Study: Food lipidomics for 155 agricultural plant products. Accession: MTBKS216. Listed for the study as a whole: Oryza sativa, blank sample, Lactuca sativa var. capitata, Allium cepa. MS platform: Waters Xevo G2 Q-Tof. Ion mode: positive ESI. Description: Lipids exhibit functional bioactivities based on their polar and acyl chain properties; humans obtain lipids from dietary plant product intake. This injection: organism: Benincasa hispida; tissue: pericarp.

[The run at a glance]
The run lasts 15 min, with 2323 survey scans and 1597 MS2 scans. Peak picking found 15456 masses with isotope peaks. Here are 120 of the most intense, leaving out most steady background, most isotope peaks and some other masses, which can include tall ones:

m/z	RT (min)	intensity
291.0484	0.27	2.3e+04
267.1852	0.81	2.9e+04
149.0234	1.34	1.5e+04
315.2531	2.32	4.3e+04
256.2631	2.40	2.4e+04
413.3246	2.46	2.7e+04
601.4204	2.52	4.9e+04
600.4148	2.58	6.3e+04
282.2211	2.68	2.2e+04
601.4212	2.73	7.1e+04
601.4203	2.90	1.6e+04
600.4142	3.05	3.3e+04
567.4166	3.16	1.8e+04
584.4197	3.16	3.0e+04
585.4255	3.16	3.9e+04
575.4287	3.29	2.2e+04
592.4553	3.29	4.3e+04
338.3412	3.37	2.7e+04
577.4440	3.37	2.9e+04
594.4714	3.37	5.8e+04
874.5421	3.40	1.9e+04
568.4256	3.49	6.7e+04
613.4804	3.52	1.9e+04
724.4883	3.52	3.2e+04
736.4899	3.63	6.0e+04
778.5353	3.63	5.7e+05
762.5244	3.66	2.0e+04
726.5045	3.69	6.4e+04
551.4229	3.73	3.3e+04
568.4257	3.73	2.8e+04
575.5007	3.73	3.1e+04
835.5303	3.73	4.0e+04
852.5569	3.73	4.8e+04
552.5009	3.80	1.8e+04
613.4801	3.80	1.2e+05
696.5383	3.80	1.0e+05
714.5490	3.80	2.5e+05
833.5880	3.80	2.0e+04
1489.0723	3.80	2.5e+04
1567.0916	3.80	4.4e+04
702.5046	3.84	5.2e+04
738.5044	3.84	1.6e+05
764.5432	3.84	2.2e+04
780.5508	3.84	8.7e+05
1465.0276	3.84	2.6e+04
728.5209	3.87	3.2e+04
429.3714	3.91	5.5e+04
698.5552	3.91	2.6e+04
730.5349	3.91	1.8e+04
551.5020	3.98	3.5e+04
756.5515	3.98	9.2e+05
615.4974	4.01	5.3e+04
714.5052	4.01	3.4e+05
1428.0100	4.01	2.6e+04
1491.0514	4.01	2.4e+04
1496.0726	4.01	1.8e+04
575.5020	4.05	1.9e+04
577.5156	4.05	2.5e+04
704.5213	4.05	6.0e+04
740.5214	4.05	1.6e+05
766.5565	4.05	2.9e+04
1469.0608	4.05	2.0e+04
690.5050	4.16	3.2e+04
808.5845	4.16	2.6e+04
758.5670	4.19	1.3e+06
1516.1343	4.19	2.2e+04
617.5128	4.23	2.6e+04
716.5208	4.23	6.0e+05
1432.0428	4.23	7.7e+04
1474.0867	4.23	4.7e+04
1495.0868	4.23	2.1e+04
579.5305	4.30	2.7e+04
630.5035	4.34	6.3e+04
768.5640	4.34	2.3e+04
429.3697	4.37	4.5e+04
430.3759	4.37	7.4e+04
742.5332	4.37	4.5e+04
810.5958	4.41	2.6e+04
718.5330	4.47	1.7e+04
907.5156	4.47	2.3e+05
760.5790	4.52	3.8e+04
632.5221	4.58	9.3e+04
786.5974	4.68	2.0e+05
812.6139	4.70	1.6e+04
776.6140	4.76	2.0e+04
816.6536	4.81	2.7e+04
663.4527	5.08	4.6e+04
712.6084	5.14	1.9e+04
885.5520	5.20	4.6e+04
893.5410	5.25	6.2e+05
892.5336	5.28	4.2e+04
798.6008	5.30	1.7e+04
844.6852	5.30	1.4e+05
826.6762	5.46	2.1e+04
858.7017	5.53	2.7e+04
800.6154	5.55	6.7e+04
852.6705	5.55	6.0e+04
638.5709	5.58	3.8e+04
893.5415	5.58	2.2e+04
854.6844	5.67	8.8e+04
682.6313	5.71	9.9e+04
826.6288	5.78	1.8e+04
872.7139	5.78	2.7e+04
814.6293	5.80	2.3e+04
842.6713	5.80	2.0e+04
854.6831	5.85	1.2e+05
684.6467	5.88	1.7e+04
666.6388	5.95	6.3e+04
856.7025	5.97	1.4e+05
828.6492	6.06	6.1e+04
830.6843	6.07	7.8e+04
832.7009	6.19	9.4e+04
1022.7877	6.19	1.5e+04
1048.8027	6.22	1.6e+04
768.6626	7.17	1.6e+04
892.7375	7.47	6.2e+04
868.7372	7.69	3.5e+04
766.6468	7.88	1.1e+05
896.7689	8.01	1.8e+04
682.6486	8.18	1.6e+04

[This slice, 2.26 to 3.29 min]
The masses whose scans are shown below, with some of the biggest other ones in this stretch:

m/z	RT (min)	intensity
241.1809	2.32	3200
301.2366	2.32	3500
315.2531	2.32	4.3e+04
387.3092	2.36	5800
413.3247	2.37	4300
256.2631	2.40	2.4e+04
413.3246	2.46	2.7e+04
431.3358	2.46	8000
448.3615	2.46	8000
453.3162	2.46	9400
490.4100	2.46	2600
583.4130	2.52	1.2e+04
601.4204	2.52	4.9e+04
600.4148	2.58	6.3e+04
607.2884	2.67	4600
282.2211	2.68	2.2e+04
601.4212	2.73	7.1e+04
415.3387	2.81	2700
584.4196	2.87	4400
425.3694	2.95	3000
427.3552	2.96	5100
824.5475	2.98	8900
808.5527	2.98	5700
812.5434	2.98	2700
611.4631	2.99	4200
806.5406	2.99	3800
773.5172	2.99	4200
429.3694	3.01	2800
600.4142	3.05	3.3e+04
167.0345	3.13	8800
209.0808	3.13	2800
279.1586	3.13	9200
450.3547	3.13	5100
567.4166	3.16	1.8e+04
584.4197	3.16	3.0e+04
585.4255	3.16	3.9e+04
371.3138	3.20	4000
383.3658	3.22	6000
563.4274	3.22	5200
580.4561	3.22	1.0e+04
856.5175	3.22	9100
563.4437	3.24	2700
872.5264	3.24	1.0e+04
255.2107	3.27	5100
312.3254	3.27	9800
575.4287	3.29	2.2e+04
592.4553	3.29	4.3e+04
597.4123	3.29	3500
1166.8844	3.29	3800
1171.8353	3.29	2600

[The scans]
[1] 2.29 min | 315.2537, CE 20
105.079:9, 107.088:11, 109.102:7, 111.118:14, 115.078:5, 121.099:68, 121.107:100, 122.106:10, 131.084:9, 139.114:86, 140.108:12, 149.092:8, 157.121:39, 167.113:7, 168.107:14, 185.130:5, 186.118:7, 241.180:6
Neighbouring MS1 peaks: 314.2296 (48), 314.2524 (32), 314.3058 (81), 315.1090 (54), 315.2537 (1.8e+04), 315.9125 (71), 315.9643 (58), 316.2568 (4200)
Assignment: Fragments: 139.114 C9H15O+, 121.099 C9H13+. C18H35O4+; most likely C18H34O4 as [M+H]+. No structure assigned.
Chance of each structure for C18H34O4 [M+H]+: Dibutyl sebacate, CCCCOC(=O)CCCCCCCCC(=O)OCCCC, p=0.29; none of these, p=0.71

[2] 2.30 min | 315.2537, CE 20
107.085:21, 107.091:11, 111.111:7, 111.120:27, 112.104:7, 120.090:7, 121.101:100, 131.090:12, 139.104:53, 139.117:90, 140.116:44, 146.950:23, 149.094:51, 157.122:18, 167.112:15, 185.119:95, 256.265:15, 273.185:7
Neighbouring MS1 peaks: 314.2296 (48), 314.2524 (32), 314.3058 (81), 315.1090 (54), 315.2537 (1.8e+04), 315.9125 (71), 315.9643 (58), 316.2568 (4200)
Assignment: Assigned product ions: 185.119 C10H17O3+, 121.101 C9H13+. The ion is C18H35O4+. Some main peaks are unassigned, so the spectrum may be mixed.

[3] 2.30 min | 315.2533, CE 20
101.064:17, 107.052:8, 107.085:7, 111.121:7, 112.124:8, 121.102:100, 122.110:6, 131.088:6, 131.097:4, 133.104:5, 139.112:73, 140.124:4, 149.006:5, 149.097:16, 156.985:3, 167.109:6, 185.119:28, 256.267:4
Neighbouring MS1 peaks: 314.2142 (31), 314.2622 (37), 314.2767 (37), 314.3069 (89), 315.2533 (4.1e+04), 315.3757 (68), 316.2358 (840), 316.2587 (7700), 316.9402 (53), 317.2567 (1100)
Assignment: Fragments: 185.119 C10H17O3+, 149.097 C10H13O+, 139.112 C9H15O+, 121.102 C9H13+. Tentatively Dibutyl sebacate, CCCCOC(=O)CCCCCCCCC(=O)OCCCC or a related isomer (C18H34O4, [M+H]+).
Chance of each structure for C18H34O4 [M+H]+: Dibutyl sebacate, CCCCOC(=O)CCCCCCCCC(=O)OCCCC, p=0.34; bis(2-methylpropyl) decanedioate, CC(C)COC(=O)CCCCCCCCC(=O)OCC(C)C, p=0.08; 10-octoxy-10-oxodecanoic acid, CCCCCCCCOC(=O)CCCCCCCCC(=O)O, p=0.03; none of these, p=0.55

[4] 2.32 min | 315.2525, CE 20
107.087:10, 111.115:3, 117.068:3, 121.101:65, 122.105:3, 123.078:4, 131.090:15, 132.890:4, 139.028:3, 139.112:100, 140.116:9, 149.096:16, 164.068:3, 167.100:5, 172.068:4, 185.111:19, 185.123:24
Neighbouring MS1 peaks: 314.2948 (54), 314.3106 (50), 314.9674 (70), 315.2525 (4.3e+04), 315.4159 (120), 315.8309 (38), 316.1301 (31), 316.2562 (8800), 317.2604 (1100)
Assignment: Fragments: 149.096 C10H13O+, 139.112 C9H15O+, 121.101 C9H13+. Tentatively Dibutyl sebacate, CCCCOC(=O)CCCCCCCCC(=O)OCCCC (C18H34O4, [M+H]+).
Chance of each structure for C18H34O4 [M+H]+: Dibutyl sebacate, CCCCOC(=O)CCCCCCCCC(=O)OCCCC, p=0.62; bis(2-methylpropyl) decanedioate, CC(C)COC(=O)CCCCCCCCC(=O)OCC(C)C, p=0.06; none of these, p=0.32

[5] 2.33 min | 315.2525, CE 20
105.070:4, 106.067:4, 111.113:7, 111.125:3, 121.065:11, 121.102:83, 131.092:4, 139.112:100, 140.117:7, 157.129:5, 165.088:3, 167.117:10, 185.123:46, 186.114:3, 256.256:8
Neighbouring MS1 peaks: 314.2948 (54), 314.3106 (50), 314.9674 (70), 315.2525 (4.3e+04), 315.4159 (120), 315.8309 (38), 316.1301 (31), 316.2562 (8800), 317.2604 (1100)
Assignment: Tentatively Dibutyl sebacate, CCCCOC(=O)CCCCCCCCC(=O)OCCCC (C18H34O4, [M+H]+). Likely class: Fatty Acyls. This scan alone may not settle the call.
Chance of each structure for C18H34O4 [M+H]+: Dibutyl sebacate, CCCCOC(=O)CCCCCCCCC(=O)OCCCC, p=0.57; bis(2-methylpropyl) decanedioate, CC(C)COC(=O)CCCCCCCCC(=O)OCC(C)C, p=0.06; none of these, p=0.37

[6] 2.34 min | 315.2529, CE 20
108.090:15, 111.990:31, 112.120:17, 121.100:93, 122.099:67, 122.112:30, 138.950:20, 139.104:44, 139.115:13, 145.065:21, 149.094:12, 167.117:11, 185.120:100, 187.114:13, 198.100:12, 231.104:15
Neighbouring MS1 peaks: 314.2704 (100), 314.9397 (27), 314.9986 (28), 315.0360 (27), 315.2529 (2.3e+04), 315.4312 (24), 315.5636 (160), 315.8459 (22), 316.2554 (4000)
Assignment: The ion is C18H35O4+. This scan alone may not settle the call. Some main peaks are unassigned, so the spectrum may be mixed.

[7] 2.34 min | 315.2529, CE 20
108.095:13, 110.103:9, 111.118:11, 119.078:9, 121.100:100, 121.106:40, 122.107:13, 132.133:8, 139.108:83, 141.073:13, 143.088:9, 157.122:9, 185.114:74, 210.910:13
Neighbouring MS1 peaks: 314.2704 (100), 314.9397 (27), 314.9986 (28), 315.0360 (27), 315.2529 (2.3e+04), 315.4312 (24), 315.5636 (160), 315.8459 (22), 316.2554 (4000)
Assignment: Peaks explained: 157.122 C9H17O2+, 121.100 C9H13+, 111.118 C8H15+. Tentatively Dibutyl sebacate, CCCCOC(=O)CCCCCCCCC(=O)OCCCC (C18H34O4, [M+H]+). Some main peaks are unassigned, so the spectrum may be mixed.

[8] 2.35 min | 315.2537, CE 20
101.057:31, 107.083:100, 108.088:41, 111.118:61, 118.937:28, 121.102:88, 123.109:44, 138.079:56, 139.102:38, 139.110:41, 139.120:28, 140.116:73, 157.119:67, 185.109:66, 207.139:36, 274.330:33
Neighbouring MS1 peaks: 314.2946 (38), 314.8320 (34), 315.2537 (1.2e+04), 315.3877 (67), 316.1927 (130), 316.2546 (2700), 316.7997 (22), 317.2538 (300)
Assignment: The ion is C18H35O4+. This scan alone may not settle the call. Some main peaks are unassigned, so the spectrum may be mixed.

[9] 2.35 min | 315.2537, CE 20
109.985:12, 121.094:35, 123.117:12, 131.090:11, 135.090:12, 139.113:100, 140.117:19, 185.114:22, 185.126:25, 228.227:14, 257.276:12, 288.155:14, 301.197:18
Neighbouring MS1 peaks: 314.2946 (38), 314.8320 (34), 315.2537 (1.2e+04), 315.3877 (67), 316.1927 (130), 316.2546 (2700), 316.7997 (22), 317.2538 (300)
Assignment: The ion is C18H35O4+. This scan alone may not settle the call. Some main peaks are unassigned, so the spectrum may be mixed.

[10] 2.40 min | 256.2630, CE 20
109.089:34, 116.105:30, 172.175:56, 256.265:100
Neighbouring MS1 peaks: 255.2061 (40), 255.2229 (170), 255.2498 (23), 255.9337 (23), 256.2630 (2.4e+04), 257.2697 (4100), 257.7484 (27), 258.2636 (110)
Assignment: Best ion formula, uncertain: C16H34NO+.

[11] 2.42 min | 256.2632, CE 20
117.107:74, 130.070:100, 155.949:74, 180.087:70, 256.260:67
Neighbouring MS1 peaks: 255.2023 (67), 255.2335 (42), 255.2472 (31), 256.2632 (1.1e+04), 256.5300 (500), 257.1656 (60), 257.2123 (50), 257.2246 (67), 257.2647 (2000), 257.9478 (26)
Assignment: Best ion formula, uncertain: C16H34NO+. Some main peaks are unassigned, so the spectrum may be mixed.

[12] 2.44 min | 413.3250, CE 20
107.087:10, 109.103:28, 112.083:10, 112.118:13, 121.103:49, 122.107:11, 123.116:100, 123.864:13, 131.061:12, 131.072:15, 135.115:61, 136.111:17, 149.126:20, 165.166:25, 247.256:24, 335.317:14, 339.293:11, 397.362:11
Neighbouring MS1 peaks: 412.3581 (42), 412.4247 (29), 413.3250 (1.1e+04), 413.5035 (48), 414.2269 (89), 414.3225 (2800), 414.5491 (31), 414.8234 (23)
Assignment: By mass alone: 121.103 C9H13+, 109.103 C8H13+, 107.087 C8H11+.

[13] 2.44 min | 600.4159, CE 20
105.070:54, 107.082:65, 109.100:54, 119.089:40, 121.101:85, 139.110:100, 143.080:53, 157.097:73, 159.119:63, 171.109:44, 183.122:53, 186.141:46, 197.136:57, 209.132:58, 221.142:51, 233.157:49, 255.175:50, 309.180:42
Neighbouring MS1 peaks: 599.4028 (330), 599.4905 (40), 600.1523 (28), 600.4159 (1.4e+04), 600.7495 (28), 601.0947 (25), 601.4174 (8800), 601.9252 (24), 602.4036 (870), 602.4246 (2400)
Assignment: Unknown.

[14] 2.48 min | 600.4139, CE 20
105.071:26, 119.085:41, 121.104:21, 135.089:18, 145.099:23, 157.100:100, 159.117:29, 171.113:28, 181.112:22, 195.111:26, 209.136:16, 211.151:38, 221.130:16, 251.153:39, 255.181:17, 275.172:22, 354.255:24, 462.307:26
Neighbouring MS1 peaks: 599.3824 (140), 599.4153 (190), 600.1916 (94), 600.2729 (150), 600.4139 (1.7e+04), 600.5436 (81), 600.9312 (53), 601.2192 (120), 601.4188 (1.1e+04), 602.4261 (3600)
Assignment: No confident match or formula.

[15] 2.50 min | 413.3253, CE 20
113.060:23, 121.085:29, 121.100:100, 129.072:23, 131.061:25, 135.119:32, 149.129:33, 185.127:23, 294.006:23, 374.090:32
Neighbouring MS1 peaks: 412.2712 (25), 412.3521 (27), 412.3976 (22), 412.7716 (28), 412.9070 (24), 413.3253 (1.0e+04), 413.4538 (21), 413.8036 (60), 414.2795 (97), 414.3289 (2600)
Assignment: Assigned ions: 121.100 C9H13+, 121.085 C5H13O3+, 113.060 C6H9O2+. Best ion formula, uncertain: C24H45O5+. Some main peaks are unassigned, so the spectrum may be mixed.

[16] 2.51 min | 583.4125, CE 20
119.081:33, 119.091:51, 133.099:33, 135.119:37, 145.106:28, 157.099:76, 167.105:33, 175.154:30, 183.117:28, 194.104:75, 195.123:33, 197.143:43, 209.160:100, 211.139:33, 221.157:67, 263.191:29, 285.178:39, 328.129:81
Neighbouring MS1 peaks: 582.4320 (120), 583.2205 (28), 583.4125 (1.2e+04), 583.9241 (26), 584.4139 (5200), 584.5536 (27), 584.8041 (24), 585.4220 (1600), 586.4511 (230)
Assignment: Best ion formula, uncertain: C40H55O3+. This scan alone may not settle the call. Some main peaks are unassigned, so the spectrum may be mixed.

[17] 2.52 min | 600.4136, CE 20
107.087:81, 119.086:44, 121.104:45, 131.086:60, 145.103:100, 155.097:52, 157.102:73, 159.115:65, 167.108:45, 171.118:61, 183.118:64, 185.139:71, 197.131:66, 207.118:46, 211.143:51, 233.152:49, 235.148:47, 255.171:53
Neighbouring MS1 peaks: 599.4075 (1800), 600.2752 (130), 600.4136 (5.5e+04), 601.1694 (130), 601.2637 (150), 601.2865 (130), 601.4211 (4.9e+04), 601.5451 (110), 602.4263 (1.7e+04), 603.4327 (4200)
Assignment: By mass alone: 119.086 C9H11+, 107.087 C8H11+.

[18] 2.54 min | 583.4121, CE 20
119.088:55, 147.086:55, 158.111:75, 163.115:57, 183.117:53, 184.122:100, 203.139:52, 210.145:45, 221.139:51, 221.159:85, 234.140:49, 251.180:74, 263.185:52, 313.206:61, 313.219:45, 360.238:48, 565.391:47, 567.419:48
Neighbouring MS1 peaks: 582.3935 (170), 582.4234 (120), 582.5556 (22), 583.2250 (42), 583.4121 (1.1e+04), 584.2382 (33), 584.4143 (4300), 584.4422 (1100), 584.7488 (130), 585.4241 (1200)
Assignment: Best ion formula, uncertain: C40H55O3+. This scan alone may not settle the call. Some main peaks are unassigned, so the spectrum may be mixed.

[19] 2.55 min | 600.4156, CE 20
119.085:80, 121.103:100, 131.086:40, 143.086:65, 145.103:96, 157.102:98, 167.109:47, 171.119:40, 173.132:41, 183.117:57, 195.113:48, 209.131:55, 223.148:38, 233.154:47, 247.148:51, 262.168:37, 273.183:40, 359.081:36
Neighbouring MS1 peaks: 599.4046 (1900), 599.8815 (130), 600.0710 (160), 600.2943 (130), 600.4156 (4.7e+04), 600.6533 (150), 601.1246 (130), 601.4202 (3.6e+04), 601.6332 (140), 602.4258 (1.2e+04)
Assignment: By mass alone: 143.086 C11H11+, 121.103 C9H13+.

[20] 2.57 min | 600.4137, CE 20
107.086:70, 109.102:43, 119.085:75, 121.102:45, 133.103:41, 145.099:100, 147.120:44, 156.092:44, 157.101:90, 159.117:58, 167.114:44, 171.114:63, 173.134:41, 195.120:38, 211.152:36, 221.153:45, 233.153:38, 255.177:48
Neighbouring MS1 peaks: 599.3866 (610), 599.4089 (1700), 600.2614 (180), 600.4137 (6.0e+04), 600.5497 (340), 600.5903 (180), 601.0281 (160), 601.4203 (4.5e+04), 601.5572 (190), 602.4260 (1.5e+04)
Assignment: By mass alone: 121.102 C9H13+, 109.102 C8H13+.

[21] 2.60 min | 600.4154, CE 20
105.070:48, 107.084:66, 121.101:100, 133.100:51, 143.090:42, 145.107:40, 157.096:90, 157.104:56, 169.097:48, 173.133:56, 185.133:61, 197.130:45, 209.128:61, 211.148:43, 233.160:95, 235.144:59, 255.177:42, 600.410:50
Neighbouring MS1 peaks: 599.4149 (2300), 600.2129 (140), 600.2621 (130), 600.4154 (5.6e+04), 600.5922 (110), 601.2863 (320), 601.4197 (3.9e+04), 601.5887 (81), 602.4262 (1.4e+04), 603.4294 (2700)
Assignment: By mass alone: 105.070 C8H9+.

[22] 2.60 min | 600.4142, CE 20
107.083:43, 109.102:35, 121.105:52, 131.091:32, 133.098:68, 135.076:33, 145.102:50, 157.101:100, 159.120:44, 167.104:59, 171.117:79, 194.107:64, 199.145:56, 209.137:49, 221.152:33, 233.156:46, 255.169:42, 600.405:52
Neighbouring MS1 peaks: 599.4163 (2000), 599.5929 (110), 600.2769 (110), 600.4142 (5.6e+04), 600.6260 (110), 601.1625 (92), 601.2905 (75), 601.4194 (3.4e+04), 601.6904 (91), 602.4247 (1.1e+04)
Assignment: By mass alone: 145.102 C11H13+, 109.102 C8H13+.

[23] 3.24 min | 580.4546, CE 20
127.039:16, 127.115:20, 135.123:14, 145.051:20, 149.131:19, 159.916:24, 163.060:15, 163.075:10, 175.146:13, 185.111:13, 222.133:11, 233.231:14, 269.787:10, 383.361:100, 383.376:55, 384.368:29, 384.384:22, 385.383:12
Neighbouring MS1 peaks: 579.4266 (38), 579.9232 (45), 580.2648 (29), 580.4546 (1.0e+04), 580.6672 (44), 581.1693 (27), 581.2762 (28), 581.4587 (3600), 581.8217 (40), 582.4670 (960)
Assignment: Assigned ions: 384.384 C24H50NO2+, 149.131 C11H17+, 145.051 C6H9O4+. Best ion formula, uncertain: C34H62NO6+.

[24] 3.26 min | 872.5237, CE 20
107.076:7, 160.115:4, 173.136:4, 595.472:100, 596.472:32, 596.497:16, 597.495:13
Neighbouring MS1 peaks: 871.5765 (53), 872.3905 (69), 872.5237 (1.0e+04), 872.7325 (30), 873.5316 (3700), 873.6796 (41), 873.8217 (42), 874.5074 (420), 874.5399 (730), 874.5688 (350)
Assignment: Best ion formula, uncertain: C45H79NO13P+.

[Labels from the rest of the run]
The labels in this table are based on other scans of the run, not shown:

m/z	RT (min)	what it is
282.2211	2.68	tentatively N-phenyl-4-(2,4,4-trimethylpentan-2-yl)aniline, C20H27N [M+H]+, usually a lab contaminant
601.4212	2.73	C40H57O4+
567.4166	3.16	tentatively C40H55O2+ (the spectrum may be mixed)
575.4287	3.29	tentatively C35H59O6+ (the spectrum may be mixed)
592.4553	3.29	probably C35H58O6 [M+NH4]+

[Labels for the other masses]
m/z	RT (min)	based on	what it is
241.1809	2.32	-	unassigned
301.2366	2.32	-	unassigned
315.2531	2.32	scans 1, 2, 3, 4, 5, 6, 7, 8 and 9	tentatively Dibutyl sebacate or an isomer, C18H34O4 [M+H]+, usually a lab contaminant
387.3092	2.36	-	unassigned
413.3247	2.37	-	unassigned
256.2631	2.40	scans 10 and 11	tentatively C16H34NO+
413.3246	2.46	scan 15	tentatively C24H45O5+ (the spectrum may be mixed)
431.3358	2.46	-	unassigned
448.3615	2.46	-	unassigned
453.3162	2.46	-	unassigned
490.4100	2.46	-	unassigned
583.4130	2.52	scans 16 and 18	tentatively C40H55O3+ (the spectrum may be mixed)
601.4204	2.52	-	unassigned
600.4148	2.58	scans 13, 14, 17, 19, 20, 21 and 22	unassigned
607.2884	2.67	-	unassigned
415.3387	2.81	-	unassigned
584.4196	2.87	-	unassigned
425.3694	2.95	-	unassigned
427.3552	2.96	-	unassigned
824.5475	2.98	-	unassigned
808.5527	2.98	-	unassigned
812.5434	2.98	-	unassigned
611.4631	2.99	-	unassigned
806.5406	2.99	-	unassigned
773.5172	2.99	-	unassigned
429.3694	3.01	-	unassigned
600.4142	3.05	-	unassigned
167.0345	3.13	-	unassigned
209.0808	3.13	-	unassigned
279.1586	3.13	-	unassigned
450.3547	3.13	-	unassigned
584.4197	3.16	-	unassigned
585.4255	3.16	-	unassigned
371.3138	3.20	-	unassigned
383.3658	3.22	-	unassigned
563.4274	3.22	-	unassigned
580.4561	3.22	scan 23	tentatively C34H62NO6+
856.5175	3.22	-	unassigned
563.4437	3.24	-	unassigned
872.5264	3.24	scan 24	tentatively C45H79NO13P+
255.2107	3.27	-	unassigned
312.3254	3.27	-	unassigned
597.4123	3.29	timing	probably [M+Na]+ of the molecule that gives 592.4553 (C35H58O6)
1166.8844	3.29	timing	probably [2M+NH4]+ of the molecule that gives 592.4553 (C35H58O6)
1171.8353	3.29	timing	probably [2M+Na]+ of the molecule that gives 592.4553 (C35H58O6)

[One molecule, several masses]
- At 3.29 min, 4 masses probably come from one molecule, C35H58O6: 592.4553 [M+NH4]+, 597.4123 [M+Na]+, 1171.8353 [2M+Na]+ and 1166.8844 [2M+NH4]+.